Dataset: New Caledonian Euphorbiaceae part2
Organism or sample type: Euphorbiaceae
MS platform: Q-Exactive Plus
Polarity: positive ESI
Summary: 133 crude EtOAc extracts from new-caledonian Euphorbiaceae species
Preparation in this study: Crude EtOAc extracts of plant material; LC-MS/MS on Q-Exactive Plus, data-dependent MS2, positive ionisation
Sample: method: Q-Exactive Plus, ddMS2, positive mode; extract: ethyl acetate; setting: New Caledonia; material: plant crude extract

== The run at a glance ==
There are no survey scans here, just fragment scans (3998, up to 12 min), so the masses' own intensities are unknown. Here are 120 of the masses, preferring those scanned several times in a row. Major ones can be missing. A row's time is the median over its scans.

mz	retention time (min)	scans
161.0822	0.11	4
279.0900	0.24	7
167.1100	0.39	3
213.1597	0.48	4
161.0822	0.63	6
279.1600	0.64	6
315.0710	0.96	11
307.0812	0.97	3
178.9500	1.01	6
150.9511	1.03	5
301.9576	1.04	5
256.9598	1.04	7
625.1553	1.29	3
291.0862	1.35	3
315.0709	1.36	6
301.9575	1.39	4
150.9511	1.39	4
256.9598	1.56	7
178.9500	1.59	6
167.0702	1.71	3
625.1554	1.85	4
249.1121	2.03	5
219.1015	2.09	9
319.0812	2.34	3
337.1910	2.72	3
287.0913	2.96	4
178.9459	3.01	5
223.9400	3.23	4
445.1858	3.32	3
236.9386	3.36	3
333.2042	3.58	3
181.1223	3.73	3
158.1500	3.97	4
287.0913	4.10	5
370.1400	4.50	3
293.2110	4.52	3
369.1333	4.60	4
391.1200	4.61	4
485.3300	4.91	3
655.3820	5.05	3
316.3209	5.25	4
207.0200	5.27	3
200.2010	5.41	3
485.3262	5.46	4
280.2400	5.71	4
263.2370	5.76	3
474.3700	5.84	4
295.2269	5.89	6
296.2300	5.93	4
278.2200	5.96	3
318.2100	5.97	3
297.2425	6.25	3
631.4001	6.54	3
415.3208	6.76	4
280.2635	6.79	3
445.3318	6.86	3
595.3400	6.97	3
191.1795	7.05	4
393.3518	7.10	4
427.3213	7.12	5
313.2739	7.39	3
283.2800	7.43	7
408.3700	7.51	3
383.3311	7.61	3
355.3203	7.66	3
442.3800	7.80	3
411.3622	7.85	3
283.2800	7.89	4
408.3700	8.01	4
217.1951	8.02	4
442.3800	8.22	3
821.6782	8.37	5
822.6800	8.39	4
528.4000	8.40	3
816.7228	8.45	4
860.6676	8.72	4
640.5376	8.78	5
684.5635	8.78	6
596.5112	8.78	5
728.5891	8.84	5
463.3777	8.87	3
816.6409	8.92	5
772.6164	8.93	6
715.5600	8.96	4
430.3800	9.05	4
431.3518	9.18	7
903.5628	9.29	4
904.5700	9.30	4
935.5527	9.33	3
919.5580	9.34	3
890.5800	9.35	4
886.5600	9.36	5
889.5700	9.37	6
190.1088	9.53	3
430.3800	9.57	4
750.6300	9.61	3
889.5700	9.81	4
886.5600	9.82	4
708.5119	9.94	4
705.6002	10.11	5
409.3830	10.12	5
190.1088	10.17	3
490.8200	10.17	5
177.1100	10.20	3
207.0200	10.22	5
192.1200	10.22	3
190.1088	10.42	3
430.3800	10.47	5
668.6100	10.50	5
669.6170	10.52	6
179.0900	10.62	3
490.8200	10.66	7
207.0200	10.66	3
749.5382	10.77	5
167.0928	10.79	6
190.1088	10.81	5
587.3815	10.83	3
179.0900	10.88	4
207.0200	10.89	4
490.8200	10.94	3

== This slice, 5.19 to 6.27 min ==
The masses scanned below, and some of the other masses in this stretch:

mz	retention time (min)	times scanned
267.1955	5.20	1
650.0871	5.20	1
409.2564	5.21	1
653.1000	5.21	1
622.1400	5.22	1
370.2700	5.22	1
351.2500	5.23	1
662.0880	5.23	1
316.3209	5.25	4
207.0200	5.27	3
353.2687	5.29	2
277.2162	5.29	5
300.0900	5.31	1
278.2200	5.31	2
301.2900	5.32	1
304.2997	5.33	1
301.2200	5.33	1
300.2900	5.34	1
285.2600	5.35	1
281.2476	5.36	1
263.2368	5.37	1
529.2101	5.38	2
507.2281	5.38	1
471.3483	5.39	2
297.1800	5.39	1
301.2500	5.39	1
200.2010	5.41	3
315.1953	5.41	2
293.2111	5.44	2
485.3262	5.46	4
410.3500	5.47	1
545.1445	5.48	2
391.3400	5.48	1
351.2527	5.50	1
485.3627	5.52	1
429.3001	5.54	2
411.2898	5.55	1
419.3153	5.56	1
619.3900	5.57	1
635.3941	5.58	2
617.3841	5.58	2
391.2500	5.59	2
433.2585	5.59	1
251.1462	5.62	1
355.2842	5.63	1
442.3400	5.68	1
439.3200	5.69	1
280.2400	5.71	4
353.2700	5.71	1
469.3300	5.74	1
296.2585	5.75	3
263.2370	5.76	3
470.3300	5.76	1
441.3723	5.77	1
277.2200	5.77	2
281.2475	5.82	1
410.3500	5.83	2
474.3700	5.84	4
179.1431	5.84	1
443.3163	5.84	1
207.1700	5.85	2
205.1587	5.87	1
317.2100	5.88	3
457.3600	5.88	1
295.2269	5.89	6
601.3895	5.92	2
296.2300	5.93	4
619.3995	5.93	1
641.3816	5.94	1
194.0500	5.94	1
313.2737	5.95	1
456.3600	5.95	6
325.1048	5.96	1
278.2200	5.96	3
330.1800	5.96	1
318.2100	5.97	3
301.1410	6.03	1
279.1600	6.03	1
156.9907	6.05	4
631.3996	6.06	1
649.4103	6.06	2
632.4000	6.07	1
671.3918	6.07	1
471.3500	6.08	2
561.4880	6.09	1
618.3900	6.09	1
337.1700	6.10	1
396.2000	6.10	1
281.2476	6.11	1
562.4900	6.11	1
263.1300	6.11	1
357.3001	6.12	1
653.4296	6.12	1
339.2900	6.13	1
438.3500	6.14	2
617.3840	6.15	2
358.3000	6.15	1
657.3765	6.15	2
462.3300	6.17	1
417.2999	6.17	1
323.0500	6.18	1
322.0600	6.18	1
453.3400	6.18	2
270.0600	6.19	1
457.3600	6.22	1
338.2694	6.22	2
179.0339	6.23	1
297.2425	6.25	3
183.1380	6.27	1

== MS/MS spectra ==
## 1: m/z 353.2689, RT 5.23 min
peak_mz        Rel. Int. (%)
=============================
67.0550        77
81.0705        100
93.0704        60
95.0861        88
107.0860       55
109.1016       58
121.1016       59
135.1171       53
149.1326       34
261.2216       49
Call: C21H36O4, seen as [M+H]+: MG 18:3. Belongs to monoacylglycerol.
Annotated peaks:
- 261.2216 C18H29O+ loss of C3H8O3
- 149.1326 C11H17+
- 135.1171 C10H15+
- 109.1016 C8H13+
- 107.0860 C8H11+
- 95.0861 C7H11+
- 93.0704 C7H9+
- 81.0705 C6H9+
- 67.0550 C5H7+

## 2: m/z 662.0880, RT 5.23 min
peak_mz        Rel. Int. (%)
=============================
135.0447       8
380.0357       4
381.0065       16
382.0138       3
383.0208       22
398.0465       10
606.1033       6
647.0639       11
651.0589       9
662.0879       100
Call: No annotation.

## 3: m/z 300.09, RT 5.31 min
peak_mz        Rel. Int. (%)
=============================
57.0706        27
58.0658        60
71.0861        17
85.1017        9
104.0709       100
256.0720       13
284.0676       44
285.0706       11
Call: By mass alone: 104.0709 C4H10NO2+, 85.1017 C6H13+, 71.0861 C5H11+, 58.0658 C3H8N+, 57.0706 C4H9+.

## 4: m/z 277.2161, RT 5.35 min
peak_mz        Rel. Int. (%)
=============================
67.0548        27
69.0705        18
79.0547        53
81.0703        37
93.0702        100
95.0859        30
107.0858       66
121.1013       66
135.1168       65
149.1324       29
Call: C18H30O3, seen as [M+H-H2O]+: FA 18:3;O.
Annotated peaks:
- 149.1324 C11H17+
- 135.1168 C10H15+
- 107.0858 C8H11+
- 95.0859 C7H11+
- 93.0702 C7H9+
- 81.0703 C6H9+
- 79.0547 C6H7+
- 69.0705 C5H9+
- 67.0548 C5H7+

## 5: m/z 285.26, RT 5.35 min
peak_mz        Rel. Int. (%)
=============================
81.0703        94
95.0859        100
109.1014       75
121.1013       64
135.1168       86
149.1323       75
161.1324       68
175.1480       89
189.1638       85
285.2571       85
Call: By mass alone: 95.0859 C7H11+, 81.0703 C6H9+.

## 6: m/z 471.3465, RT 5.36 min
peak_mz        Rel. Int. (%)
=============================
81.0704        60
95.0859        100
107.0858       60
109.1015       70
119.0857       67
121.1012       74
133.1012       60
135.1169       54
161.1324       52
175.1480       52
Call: Tentative: enoxolone (C30H46O4, [M+H]+), CC1(C(=O)O)CCC2(C)CCC3(C)C(=CC(=O)C4C5(C)CCC(O)C(C)(C)C5CCC43C)C2C1, or a close isomer. Could also be CC1(C(=O)O)CCC2(C)CCC3(C)C(=C2C1)CC(=O)C1C2(C)CCC(O)C(C)(C)C2CCC13C.
Annotated peaks:
- 175.1480 C13H19+
- 161.1324 C12H17+
- 135.1169 C10H15+
- 133.1012 C10H13+
- 119.0857 C9H11+
- 109.1015 C8H13+
- 107.0858 C8H11+
- 95.0859 C7H11+
- 81.0704 C6H9+

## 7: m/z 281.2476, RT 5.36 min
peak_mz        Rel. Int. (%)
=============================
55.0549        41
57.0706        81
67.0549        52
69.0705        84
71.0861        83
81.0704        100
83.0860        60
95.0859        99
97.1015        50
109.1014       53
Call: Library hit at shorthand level: FA 18:2 | C18H32O2 | [M+H]+. Compound class: fatty acid.
Annotated peaks:
- 109.1014 C8H13+
- 97.1015 C7H13+
- 95.0859 C7H11+
- 83.0860 C6H11+
- 81.0704 C6H9+
- 71.0861 C5H11+
- 69.0705 C5H9+
- 67.0549 C5H7+
- 57.0706 C4H9+
- 55.0549 C4H7+

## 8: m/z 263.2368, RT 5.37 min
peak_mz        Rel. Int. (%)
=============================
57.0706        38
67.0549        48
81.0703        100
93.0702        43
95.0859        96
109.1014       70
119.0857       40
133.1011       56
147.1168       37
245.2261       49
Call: Appears at about the same time as scan 7, and the two masses fit one molecule, C18H32O2, as [M+H]+ there and [M+H-H2O]+ here. Going by this scan only: [M+H]+ of 2,4,6-Tri-tert-butylphenol (C18H30O); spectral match. CC(C)(C)c1cc(C(C)(C)C)c(O)c(C(C)(C)C)c1.
Annotated peaks:
- 245.2261 C18H29+ loss of H2O
- 147.1168 C11H15+
- 133.1011 C10H13+
- 119.0857 C9H11+
- 109.1014 C8H13+
- 95.0859 C7H11+
- 93.0702 C7H9+
- 81.0703 C6H9+
- 67.0549 C5H7+
- 57.0706 C4H9+

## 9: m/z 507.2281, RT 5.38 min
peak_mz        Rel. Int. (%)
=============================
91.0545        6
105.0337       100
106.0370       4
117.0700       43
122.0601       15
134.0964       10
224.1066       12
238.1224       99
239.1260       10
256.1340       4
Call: [M+H]+, C32H30N2O4, O=C(NC(COC(=O)C(Cc1ccccc1)NC(=O)c1ccccc1)Cc1ccccc1)c1ccccc1, Asperphenamate [level 2].
Annotated peaks:
- 238.1224 C16H16NO+ (*CC(Cc1ccccc1)NC(=O)c1ccccc1)
- 224.1066 C15H14NO+ (*C(Cc1ccccc1)NC(=O)c1ccccc1)
- 134.0964 C9H12N+
- 122.0601 C7H8NO+ (*NC(=O)c1ccccc1)
- 117.0700 C9H9+
- 105.0337 C7H5O+ benzoyl

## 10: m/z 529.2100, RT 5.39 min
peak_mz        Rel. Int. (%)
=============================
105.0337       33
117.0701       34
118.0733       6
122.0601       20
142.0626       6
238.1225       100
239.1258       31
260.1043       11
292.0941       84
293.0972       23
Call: Appears at about the same time as scan 9, and together they fit one molecule, C32H30N2O4, as [M+H]+ there and [M+Na]+ here. Tentative: Asperphenamate (C32H30N2O4, [M+Na]+), c1cccc(CC(COC(=O)C(Cc2ccccc2)NC(=O)c2ccccc2)NC(=O)c2ccccc2)c1, or a close isomer.
Annotated peaks:
- 292.0941 C16H15NNaO3+
- 260.1043 C16H15NNaO+
- 238.1225 C16H16NO+
- 122.0601 C7H8NO+
- 117.0701 C9H9+
- 105.0337 C7H5O+

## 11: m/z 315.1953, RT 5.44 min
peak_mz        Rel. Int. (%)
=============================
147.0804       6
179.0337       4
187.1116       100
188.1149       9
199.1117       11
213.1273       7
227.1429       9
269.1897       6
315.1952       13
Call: C20H26O3, seen as [M+H]+. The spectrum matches 1,4a-dimethyl-9-oxo-7-propan-2-yl-3,4,10,10a-tetrahydro-2H-phenanthrene-1-carboxylic acid, CC(C)c1ccc2c(c1)C(=O)CC1C(C)(C(=O)O)CCCC21C (MSI level 2).
Annotated peaks:
- 315.1952 C20H27O3+ precursor
- 269.1897 C19H25O+ loss of CH2O2
- 227.1429 C16H19O+ loss of C4H8O2
- 213.1273 C15H17O+
- 199.1117 C14H15O+
- 187.1116 C13H15O+
- 147.0804 C10H11O+

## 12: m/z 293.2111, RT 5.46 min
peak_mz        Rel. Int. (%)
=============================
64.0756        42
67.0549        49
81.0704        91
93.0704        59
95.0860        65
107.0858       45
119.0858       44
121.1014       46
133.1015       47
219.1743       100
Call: Level 4: C18H29O3+.
Annotated peaks:
- 219.1743 C15H23O+ loss of C3H6O2
- 133.1015 C10H13+
- 119.0858 C9H11+
- 107.0858 C8H11+
- 95.0860 C7H11+
- 93.0704 C7H9+
- 81.0704 C6H9+
- 67.0549 C5H7+

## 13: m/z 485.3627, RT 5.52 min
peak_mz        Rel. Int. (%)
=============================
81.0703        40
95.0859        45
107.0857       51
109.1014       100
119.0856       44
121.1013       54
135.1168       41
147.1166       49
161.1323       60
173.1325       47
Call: C31H48O4, [M+H]+: Methyl glycyrrhetinate or an isomer (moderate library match). COC(=O)C1(C)CCC2(C)CCC3(C)C(=CC(=O)C4C5(C)CCC(O)C(C)(C)C5CCC43C)C2C1 Could also be COC(=O)C1(C)CCC2(C)CCC3(C)C(=C2C1)CC(=O)C1C2(C)CCC(O)C(C)(C)C2CCC13C.
Annotated peaks:
- 173.1325 C13H17+
- 161.1323 C12H17+
- 147.1166 C11H15+
- 135.1168 C10H15+
- 119.0856 C9H11+
- 109.1014 C8H13+
- 107.0857 C8H11+
- 95.0859 C7H11+
- 81.0703 C6H9+

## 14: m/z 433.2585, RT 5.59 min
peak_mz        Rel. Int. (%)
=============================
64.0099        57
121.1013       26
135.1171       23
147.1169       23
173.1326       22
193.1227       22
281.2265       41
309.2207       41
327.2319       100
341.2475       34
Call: By mass alone: 173.1326 C13H17+, 147.1169 C11H15+, 135.1171 C10H15+.

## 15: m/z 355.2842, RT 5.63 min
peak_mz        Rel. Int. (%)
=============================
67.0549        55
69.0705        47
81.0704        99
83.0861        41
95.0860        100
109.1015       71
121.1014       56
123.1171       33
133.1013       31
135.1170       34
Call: Tentative: MG 18:2 (C21H38O4, [M+H]+). Double-bond position and branching are not determined. Belongs to monoacylglycerol.
Annotated peaks:
- 135.1170 C10H15+
- 133.1013 C10H13+
- 123.1171 C9H15+
- 109.1015 C8H13+
- 95.0860 C7H11+
- 83.0861 C6H11+
- 81.0704 C6H9+

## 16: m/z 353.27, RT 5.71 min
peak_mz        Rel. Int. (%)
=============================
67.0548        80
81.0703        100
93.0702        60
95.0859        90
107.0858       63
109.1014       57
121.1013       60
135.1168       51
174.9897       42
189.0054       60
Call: Level 3: C21H36O4 | [M+H]+ | MG 18:3 or isomer. Belongs to monoacylglycerol.
Annotated peaks:
- 135.1168 C10H15+
- 109.1014 C8H13+
- 107.0858 C8H11+
- 95.0859 C7H11+
- 93.0702 C7H9+
- 81.0703 C6H9+
- 67.0548 C5H7+

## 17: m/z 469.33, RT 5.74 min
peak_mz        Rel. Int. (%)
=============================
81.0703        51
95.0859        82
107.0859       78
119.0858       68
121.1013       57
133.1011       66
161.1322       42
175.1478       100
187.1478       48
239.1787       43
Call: Level 3: C30H44O4 | [M+H]+ | CC1(C(=O)O)CCC2(C)CCC3(C)C(=C2C1)CC(=O)C1C2(C)CCC(=O)C(C)(C)C2CCC13C or isomer.
Annotated peaks:
- 187.1478 C14H19+
- 175.1478 C13H19+
- 161.1322 C12H17+
- 133.1011 C10H13+
- 119.0858 C9H11+
- 107.0859 C8H11+
- 95.0859 C7H11+
- 81.0703 C6H9+

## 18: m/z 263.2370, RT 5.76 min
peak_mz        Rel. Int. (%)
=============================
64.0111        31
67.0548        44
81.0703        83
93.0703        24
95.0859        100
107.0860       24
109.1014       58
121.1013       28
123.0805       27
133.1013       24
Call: FA 18:2, C18H32O2, [M+H-H2O]+ (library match). Class: fatty acid.
Annotated peaks:
- 133.1013 C10H13+
- 123.0805 C8H11O+
- 109.1014 C8H13+
- 107.0860 C8H11+
- 95.0859 C7H11+
- 93.0703 C7H9+
- 81.0703 C6H9+
- 67.0548 C5H7+

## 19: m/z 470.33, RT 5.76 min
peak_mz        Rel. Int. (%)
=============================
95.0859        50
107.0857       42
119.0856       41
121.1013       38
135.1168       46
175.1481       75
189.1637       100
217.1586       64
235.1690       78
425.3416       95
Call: By mass alone: 135.1168 C10H15+, 119.0856 C9H11+, 107.0857 C8H11+, 95.0859 C7H11+.

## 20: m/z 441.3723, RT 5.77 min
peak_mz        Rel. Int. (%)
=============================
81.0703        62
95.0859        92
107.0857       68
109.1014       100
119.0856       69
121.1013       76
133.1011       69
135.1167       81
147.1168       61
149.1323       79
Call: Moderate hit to 22-Hydoxy-2-hopen-1-one, CC(C)(O)C1CCC2(C)C1CCC1(C)C2CCC2C3(C)C(=O)C=CC(C)(C)C3CCC21C; C30H48O2 as [M+H]+. The formula is firmer than the structure.
Annotated peaks:
- 149.1323 C11H17+
- 147.1168 C11H15+
- 135.1167 C10H15+
- 133.1011 C10H13+
- 119.0856 C9H11+
- 109.1014 C8H13+
- 107.0857 C8H11+
- 95.0859 C7H11+
- 81.0703 C6H9+

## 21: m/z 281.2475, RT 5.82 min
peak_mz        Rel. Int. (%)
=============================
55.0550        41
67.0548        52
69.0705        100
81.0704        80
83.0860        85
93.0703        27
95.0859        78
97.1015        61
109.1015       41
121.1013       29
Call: Appears at about the same time as scan 18, and together they fit one molecule, C18H32O2, as [M+H-H2O]+ there and [M+H]+ here. FA 18:2, C18H32O2, [M+H]+ (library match). Class: fatty acid.
Annotated peaks:
- 109.1015 C8H13+
- 97.1015 C7H13+
- 95.0859 C7H11+
- 93.0703 C7H9+
- 83.0860 C6H11+
- 81.0704 C6H9+
- 69.0705 C5H9+
- 67.0548 C5H7+
- 55.0550 C4H7+

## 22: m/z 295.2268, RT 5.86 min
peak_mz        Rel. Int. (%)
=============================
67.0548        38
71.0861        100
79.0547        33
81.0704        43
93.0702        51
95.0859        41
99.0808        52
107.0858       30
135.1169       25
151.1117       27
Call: FA 18:3;O, C18H30O3, [M+H]+ (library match). Only the carbons, unsaturation and extra oxygens of the chain are known. Compound class: fatty acid.
Annotated peaks:
- 151.1117 C10H15O+
- 135.1169 C10H15+
- 107.0858 C8H11+
- 99.0808 C6H11O+
- 95.0859 C7H11+
- 93.0702 C7H9+
- 81.0704 C6H9+
- 79.0547 C6H7+
- 71.0861 C5H11+
- 67.0548 C5H7+

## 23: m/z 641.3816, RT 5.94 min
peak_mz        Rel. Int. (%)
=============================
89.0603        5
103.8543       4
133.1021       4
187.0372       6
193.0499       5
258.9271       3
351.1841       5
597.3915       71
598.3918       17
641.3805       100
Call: By mass alone: 89.0603 C4H9O2+.

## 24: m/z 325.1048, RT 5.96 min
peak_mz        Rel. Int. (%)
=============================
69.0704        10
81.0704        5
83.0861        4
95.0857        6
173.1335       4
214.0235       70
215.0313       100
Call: By mass alone: 95.0857 C7H11+, 69.0704 C5H9+.

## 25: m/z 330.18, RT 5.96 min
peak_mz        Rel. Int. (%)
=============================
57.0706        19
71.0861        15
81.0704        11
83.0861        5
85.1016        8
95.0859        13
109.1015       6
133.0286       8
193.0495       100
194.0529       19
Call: By mass alone: 109.1015 C8H13+, 95.0859 C7H11+, 85.1016 C6H13+, 81.0704 C6H9+, 71.0861 C5H11+, 57.0706 C4H9+.

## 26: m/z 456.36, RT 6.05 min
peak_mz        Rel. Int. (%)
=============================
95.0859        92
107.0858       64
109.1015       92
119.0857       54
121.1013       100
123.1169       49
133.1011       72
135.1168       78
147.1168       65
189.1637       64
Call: By mass alone: 147.1168 C11H15+, 135.1168 C10H15+, 133.1011 C10H13+, 123.1169 C9H15+, 119.0857 C9H11+, 109.1015 C8H13+, 107.0858 C8H11+, 95.0859 C7H11+.

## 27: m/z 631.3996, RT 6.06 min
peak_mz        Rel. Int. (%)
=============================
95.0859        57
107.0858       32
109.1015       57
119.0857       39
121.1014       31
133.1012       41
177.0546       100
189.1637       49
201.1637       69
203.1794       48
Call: By mass alone: 133.1012 C10H13+, 119.0857 C9H11+, 109.1015 C8H13+, 107.0858 C8H11+, 95.0859 C7H11+.

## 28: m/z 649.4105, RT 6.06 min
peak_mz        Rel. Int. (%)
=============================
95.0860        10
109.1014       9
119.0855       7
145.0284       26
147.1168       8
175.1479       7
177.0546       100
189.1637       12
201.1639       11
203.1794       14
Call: By mass alone: 147.1168 C11H15+, 119.0855 C9H11+, 109.1014 C8H13+, 95.0860 C7H11+.

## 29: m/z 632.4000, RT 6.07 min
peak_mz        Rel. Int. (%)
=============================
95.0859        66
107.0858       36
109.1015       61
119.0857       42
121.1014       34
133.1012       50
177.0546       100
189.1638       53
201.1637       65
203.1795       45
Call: By mass alone: 133.1012 C10H13+, 119.0857 C9H11+, 109.1015 C8H13+, 107.0858 C8H11+, 95.0859 C7H11+.

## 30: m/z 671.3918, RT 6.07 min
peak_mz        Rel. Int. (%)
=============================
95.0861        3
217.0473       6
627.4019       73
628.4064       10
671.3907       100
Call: No annotation.

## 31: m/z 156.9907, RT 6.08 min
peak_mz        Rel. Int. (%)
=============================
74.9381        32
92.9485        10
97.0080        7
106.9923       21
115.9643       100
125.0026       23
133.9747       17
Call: Likely inorganic or metal-containing ion. A better scan would help confirm this. Estimated probability 0.78.

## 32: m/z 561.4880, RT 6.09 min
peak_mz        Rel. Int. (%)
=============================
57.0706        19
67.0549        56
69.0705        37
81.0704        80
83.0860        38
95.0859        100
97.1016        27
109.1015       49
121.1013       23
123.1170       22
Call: C18H32O2, [2M+H]+: FA 18:2 or an isomer (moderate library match). Compound class: fatty acid.
Annotated peaks:
- 123.1170 C9H15+
- 109.1015 C8H13+
- 97.1016 C7H13+
- 95.0859 C7H11+
- 83.0860 C6H11+
- 81.0704 C6H9+

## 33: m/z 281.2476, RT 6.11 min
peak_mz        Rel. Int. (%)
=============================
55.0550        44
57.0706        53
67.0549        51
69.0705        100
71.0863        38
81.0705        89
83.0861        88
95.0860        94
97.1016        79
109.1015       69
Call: Elutes with scan 32, and together they fit one molecule, C18H32O2, as [2M+H]+ there and [M+H]+ here. FA 18:2, C18H32O2, [M+H]+ (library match). Class: fatty acid.
Annotated peaks:
- 109.1015 C8H13+
- 97.1016 C7H13+
- 95.0860 C7H11+
- 83.0861 C6H11+
- 81.0705 C6H9+
- 71.0863 C5H11+
- 69.0705 C5H9+
- 67.0549 C5H7+
- 57.0706 C4H9+
- 55.0550 C4H7+

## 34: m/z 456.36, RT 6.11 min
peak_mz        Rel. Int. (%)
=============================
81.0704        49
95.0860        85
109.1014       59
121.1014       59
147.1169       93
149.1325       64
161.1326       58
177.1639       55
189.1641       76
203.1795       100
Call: By mass alone: 161.1326 C12H17+, 149.1325 C11H17+, 147.1169 C11H15+, 109.1014 C8H13+, 95.0860 C7H11+, 81.0704 C6H9+.

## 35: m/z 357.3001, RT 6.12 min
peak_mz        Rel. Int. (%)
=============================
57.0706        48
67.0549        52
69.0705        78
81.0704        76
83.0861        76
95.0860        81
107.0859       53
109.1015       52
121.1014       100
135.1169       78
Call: [M+H]+ of MG 18:1, C21H40O4; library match, given at the level the spectrum supports.
Annotated peaks:
- 135.1169 C10H15+
- 109.1015 C8H13+
- 107.0859 C8H11+
- 95.0860 C7H11+
- 83.0861 C6H11+
- 81.0704 C6H9+
- 69.0705 C5H9+
- 67.0549 C5H7+
- 57.0706 C4H9+

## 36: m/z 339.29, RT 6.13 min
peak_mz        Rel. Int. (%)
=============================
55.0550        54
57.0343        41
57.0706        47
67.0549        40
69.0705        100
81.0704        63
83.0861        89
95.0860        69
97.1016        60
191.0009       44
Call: Elutes with scan 35, and the two masses fit one molecule, C21H40O4, as [M+H]+ there and [M+H-H2O]+ here. Lipid MG 18:1 (C21H40O4, [M+H-H2O]+), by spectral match.
Annotated peaks:
- 97.1016 C7H13+
- 95.0860 C7H11+
- 83.0861 C6H11+
- 81.0704 C6H9+
- 69.0705 C5H9+
- 67.0549 C5H7+
- 57.0706 C4H9+
- 57.0343 C3H5O+
- 55.0550 C4H7+

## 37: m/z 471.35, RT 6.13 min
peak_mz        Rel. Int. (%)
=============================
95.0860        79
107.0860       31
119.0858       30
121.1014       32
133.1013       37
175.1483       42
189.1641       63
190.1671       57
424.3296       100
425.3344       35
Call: By mass alone: 133.1013 C10H13+, 119.0858 C9H11+, 107.0860 C8H11+, 95.0860 C7H11+.

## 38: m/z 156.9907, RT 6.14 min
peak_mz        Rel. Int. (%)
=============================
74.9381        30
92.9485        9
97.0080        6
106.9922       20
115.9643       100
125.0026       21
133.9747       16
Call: Likely inorganic or metal-containing ion. A better scan would help confirm this. Estimated probability 0.78.

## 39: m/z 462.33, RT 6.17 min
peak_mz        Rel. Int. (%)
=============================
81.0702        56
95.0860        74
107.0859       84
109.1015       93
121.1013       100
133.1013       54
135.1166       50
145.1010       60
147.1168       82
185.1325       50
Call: By mass alone: 147.1168 C11H15+, 145.1010 C11H13+, 135.1166 C10H15+, 133.1013 C10H13+, 109.1015 C8H13+, 107.0859 C8H11+, 95.0860 C7H11+, 81.0702 C6H9+.

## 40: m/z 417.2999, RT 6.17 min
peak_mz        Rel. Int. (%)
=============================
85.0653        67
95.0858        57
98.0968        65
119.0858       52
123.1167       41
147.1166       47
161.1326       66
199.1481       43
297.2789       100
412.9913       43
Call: By mass alone: 161.1326 C12H17+, 147.1166 C11H15+, 123.1167 C9H15+, 119.0858 C9H11+, 98.0968 C6H12N+, 95.0858 C7H11+, 85.0653 C5H9O+.

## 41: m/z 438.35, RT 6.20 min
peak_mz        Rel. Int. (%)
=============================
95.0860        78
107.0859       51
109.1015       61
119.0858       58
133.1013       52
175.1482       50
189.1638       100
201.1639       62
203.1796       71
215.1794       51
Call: By mass alone: 133.1013 C10H13+, 119.0858 C9H11+, 109.1015 C8H13+, 107.0859 C8H11+, 95.0860 C7H11+.

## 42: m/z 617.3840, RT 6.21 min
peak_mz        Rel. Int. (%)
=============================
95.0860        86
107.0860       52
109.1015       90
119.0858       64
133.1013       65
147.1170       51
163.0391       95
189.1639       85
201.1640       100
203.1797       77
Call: By mass alone: 147.1170 C11H15+, 133.1013 C10H13+, 119.0858 C9H11+, 109.1015 C8H13+, 107.0860 C8H11+, 95.0860 C7H11+.

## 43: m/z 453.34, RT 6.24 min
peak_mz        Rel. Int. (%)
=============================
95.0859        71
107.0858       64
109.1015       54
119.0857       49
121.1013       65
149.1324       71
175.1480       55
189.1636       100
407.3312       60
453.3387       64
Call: By mass alone: 149.1324 C11H17+, 119.0857 C9H11+, 109.1015 C8H13+, 107.0858 C8H11+, 95.0859 C7H11+.

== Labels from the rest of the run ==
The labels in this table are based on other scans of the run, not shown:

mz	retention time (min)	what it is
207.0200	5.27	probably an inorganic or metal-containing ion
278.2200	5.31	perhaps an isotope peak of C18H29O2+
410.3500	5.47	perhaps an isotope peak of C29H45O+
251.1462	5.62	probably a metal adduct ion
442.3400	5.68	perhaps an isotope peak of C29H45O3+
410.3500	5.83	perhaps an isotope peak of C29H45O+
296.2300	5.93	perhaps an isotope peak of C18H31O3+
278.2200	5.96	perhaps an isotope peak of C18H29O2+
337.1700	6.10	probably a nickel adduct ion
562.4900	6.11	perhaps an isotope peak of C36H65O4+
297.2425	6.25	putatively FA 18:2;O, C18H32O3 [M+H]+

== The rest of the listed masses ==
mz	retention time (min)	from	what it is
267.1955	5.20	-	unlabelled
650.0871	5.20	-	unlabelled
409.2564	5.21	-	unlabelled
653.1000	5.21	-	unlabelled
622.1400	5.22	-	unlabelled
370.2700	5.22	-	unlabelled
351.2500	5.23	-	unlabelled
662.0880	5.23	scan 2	unlabelled
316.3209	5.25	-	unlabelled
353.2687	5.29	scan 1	putatively MG 18:3, C21H36O4 [M+H]+
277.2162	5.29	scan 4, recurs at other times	putatively FA 18:3;O, C18H30O3 [M+H-H2O]+ (perhaps background, or a peak's tail)
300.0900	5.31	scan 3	unlabelled
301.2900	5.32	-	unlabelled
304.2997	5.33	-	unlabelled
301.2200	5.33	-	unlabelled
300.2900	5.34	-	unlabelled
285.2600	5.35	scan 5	unlabelled
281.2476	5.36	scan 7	putatively FA 18:2, C18H32O2 [M+H]+
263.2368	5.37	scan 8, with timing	putatively 2,4,6-Tri-tert-butylphenol, C18H30O [M+H]+, usually a lab contaminant, though it may just be [M+H-H2O]+ of the molecule that gives 281.2476 (putatively FA 18:2)
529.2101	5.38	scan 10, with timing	probably [M+Na]+ of the molecule that gives 507.2281 (putatively Asperphenamate)
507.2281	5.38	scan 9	putatively Asperphenamate, C32H30N2O4 [M+H]+
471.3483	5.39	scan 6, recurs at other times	tentatively enoxolone or an isomer, C30H46O4 [M+H]+ (perhaps background, or a peak's tail)
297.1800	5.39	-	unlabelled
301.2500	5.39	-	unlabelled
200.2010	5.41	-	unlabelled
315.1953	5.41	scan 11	putatively 1,4a-dimethyl-9-oxo-7-propan-2-yl-3,4,10,10a-tetrahydro-2H-phenanthrene-1-carboxylic acid, C20H26O3 [M+H]+
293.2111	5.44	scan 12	C18H29O3+
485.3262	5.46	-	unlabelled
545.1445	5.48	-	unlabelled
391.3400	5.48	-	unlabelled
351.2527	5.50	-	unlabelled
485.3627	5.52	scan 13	tentatively Methyl glycyrrhetinate or an isomer, C31H48O4 [M+H]+
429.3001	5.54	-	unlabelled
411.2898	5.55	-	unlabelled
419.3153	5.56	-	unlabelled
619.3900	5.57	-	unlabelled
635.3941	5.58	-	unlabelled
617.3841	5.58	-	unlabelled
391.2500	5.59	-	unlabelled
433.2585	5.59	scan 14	unlabelled
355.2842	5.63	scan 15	tentatively MG 18:2 or an isomer, C21H38O4 [M+H]+
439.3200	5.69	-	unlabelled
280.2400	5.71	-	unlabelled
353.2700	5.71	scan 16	tentatively MG 18:3 or an isomer, C21H36O4 [M+H]+
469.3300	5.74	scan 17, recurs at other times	tentatively CC1(C(=O)O)CCC2(C)CCC3(C)C(=C2C1)CC(=O)C1C2(C)CCC(=O)C(C)(C)C2CCC13C or an isomer, C30H44O4 [M+H]+ (perhaps background, or a peak's tail)
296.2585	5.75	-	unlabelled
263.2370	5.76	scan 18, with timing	probably [M+H-H2O]+ of the molecule that gives 281.2475 (putatively FA 18:2)
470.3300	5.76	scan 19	unlabelled
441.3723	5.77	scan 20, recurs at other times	tentatively 22-Hydoxy-2-hopen-1-one or an isomer, C30H48O2 [M+H]+ (perhaps background, or a peak's tail)
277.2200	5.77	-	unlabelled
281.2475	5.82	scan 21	putatively FA 18:2, C18H32O2 [M+H]+
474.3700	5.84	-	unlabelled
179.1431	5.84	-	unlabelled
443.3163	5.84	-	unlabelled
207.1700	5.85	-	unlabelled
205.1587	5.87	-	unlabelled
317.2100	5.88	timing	probably [M+Na]+ of the molecule that gives 295.2269 (putatively FA 18:3;O)
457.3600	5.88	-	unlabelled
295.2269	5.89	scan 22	putatively FA 18:3;O, C18H30O3 [M+H]+
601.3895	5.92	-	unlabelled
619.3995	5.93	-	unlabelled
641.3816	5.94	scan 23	unlabelled
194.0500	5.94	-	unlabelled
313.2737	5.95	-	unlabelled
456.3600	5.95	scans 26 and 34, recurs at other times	unlabelled (perhaps background, or a peak's tail)
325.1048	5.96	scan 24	unlabelled
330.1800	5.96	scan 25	unlabelled
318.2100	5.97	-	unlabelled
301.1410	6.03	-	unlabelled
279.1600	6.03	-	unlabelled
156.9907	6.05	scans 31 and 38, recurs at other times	probably an inorganic or metal-containing ion (perhaps background, or a peak's tail)
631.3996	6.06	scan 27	unlabelled
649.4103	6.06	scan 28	unlabelled
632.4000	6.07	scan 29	unlabelled
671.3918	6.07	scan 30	unlabelled
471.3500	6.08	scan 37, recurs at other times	unlabelled (perhaps background, or a peak's tail)
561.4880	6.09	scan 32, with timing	probably [2M+H]+ of the molecule that gives 281.2476 (putatively FA 18:2)
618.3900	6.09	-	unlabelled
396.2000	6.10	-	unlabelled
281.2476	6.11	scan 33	putatively FA 18:2, C18H32O2 [M+H]+
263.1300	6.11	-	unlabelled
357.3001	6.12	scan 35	putatively MG 18:1, C21H40O4 [M+H]+
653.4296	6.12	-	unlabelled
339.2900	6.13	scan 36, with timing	probably [M+H-H2O]+ of the molecule that gives 357.3001 (putatively MG 18:1)
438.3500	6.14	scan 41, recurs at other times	unlabelled (perhaps background, or a peak's tail)
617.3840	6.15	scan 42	unlabelled
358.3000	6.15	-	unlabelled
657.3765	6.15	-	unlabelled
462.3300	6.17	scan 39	unlabelled
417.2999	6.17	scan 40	unlabelled
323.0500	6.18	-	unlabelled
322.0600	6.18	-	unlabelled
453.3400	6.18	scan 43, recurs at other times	unlabelled (perhaps background, or a peak's tail)
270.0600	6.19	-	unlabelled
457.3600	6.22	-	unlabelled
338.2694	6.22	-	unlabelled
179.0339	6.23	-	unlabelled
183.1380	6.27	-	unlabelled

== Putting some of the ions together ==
- At 5.38 min, 2 masses probably come from one molecule, putatively Asperphenamate (C32H30N2O4): 507.2281 [M+H]+ and 529.2101 [M+Na]+.
- At 5.82 min, 2 masses probably come from one molecule, putatively FA 18:2 (C18H32O2): 281.2475 [M+H]+ and 263.2370 [M+H-H2O]+.
- At 5.89 min, 2 masses probably come from one molecule, putatively FA 18:3;O (C18H30O3): 295.2269 [M+H]+ and 317.2100 [M+Na]+.
- At 6.11 min, 2 masses probably come from one molecule, putatively FA 18:2 (C18H32O2): 281.2476 [M+H]+ and 561.4880 [2M+H]+.
- At 6.12 min, 2 masses probably come from one molecule, putatively MG 18:1 (C21H40O4): 357.3001 [M+H]+ and 339.2900 [M+H-H2O]+.